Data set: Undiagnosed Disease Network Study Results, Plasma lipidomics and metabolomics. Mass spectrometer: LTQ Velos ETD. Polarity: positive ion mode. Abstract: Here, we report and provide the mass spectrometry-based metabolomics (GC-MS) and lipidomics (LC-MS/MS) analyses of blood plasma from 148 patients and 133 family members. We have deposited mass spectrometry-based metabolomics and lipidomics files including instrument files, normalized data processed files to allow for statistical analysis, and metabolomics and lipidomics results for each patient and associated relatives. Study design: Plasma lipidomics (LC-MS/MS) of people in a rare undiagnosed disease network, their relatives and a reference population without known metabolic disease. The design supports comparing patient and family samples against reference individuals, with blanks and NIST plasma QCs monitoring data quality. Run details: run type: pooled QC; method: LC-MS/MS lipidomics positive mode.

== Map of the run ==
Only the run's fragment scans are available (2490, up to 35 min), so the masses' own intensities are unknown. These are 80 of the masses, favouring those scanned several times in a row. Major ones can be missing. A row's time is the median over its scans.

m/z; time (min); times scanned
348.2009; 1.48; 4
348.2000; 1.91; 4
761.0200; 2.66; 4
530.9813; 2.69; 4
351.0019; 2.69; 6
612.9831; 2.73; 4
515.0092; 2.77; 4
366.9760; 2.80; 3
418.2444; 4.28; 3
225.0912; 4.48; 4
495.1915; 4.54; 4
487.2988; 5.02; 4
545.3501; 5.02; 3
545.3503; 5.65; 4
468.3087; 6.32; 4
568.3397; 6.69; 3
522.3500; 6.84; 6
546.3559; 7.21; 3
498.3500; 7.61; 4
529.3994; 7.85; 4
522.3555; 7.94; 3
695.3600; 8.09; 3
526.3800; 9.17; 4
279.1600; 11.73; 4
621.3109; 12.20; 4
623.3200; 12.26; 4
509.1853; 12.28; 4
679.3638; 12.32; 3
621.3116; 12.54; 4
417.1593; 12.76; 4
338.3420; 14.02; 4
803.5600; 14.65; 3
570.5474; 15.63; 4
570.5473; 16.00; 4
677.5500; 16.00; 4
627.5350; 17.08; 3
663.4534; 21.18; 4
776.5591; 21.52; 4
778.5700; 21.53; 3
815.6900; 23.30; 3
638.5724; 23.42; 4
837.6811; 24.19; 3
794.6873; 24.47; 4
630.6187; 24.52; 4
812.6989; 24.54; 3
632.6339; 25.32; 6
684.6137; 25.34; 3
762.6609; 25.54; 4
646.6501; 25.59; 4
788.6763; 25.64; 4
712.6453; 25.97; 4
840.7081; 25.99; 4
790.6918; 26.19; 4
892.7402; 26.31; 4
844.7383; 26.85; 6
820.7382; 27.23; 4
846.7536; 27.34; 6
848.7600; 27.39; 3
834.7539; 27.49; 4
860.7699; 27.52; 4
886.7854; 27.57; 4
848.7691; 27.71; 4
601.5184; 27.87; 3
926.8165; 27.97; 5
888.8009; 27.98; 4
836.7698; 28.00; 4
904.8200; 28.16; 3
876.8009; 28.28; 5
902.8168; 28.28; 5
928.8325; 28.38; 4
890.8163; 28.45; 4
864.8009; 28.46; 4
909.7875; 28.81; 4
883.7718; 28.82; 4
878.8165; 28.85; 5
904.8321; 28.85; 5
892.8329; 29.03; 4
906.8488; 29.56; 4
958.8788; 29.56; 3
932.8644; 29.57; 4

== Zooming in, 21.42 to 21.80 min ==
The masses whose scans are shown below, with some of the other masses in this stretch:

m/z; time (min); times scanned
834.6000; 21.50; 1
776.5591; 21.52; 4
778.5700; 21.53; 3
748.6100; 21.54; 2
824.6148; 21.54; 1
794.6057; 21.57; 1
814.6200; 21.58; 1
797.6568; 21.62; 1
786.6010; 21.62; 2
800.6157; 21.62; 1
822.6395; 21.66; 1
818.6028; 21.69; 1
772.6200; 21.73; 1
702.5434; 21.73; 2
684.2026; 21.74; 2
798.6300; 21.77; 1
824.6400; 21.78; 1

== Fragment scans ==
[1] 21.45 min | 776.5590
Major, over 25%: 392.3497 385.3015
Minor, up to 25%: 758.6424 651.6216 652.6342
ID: The ion is C45H79NO7P+. This scan alone may not settle the call.

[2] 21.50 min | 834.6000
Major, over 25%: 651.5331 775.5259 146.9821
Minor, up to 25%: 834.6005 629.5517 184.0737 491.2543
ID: Ion formula probably C46H86NNaO8P+.
Peak assignments: m/z 146.9821 C2H5NaO4P+; m/z 775.5259 C43H77NaO8P+ loss of C3H9N; m/z 834.6005 precursor

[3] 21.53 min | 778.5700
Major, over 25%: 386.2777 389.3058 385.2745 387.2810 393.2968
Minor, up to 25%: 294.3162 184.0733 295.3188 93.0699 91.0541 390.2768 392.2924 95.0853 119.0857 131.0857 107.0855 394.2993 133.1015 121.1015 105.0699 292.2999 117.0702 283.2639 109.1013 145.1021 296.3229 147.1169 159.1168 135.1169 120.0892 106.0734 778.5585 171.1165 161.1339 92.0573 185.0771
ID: Fragments with one fitting formula: 147.1169 C11H15+, 145.1021 C11H13+, 133.1015 C10H13+, 131.0857 C10H11+, 121.1015 C9H13+, 119.0857 C9H11+, 117.0702 C9H9+, 109.1013 C8H13+, 107.0855 C8H11+, 105.0699 C8H9+, 95.0853 C7H11+, 93.0699 C7H9+, 91.0541 C7H7+. Possible markers: 91.0541 (benzyl or tropylium).

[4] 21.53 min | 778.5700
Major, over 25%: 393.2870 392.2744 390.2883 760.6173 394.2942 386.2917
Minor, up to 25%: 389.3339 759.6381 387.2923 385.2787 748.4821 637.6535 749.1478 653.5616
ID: Ion formula probably C45H81NO7P+. This scan alone may not settle the call.

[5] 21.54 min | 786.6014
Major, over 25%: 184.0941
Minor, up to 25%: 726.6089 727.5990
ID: Ion formula probably C44H85NO8P+. This scan alone may not settle the call.

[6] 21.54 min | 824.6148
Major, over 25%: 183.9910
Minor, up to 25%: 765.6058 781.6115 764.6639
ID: Ion formula probably C47H87NO8P+. This scan alone may not settle the call.

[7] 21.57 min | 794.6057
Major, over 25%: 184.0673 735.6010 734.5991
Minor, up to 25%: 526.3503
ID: Ion formula probably C46H85NO7P+. This scan alone may not settle the call. Much of the strong signal is not assigned to this ion.

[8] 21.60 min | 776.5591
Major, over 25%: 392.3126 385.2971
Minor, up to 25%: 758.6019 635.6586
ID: The ion is C45H79NO7P+. This scan alone may not settle the call.

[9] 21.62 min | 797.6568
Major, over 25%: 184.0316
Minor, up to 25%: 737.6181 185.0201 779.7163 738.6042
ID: Tentatively the lipid SM 41:3;O2 (C46H89N2O6P, [M+H]+). This scan alone may not settle the call.
Peak assignments: m/z 737.6181 C45H86O5P+ loss of CH4N2O

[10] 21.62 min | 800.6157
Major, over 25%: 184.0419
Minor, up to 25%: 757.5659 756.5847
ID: Ion formula probably C45H87NO8P+.

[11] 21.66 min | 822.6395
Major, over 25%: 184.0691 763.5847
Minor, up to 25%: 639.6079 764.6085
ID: Ion formula probably C48H89NO7P+. This scan alone may not settle the call.
Peak assignments: m/z 639.6079 C44H79O2+; m/z 763.5847 C45H82NO6P+•

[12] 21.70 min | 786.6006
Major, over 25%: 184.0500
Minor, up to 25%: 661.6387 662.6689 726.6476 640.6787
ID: Ion formula probably C44H85NO8P+.

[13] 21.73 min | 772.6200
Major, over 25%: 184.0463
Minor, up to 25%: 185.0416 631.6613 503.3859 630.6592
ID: Ion formula probably C44H87NO7P+.

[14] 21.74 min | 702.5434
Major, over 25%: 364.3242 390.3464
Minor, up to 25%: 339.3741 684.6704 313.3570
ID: Ion formula probably C39H77NO7P+. Class: Glycerophospholipids. This scan alone may not settle the call.

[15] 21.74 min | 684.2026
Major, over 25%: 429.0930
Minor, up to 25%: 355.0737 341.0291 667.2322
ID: Reads as siloxane background ion. This scan alone may not settle the call.

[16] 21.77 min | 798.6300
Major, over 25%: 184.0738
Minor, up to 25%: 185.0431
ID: Ion formula probably C46H87NO7P+. The selected precursor is its M+2 isotope peak.

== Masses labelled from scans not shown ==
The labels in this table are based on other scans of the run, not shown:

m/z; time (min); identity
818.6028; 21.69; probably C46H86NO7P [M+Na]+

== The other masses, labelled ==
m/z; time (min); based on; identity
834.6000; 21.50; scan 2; tentatively C46H86NNaO8P+
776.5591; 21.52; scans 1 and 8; probably C45H79NO7P+
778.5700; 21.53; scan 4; tentatively C45H81NO7P+
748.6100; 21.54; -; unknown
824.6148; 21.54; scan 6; tentatively C47H87NO8P+
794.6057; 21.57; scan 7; tentatively C46H85NO7P+ (the spectrum may be mixed)
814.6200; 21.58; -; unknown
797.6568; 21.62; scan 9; tentatively SM 41:3;O2, C46H89N2O6P [M+H]+
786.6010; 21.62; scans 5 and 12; tentatively C44H85NO8P+
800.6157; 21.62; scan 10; tentatively C45H87NO8P+
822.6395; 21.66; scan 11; tentatively C48H89NO7P+
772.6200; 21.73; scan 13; tentatively C44H87NO7P+
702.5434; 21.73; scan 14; tentatively C39H77NO7P+
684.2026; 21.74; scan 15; probably a siloxane background ion
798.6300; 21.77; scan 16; perhaps an isotope peak of C46H87NO7P+
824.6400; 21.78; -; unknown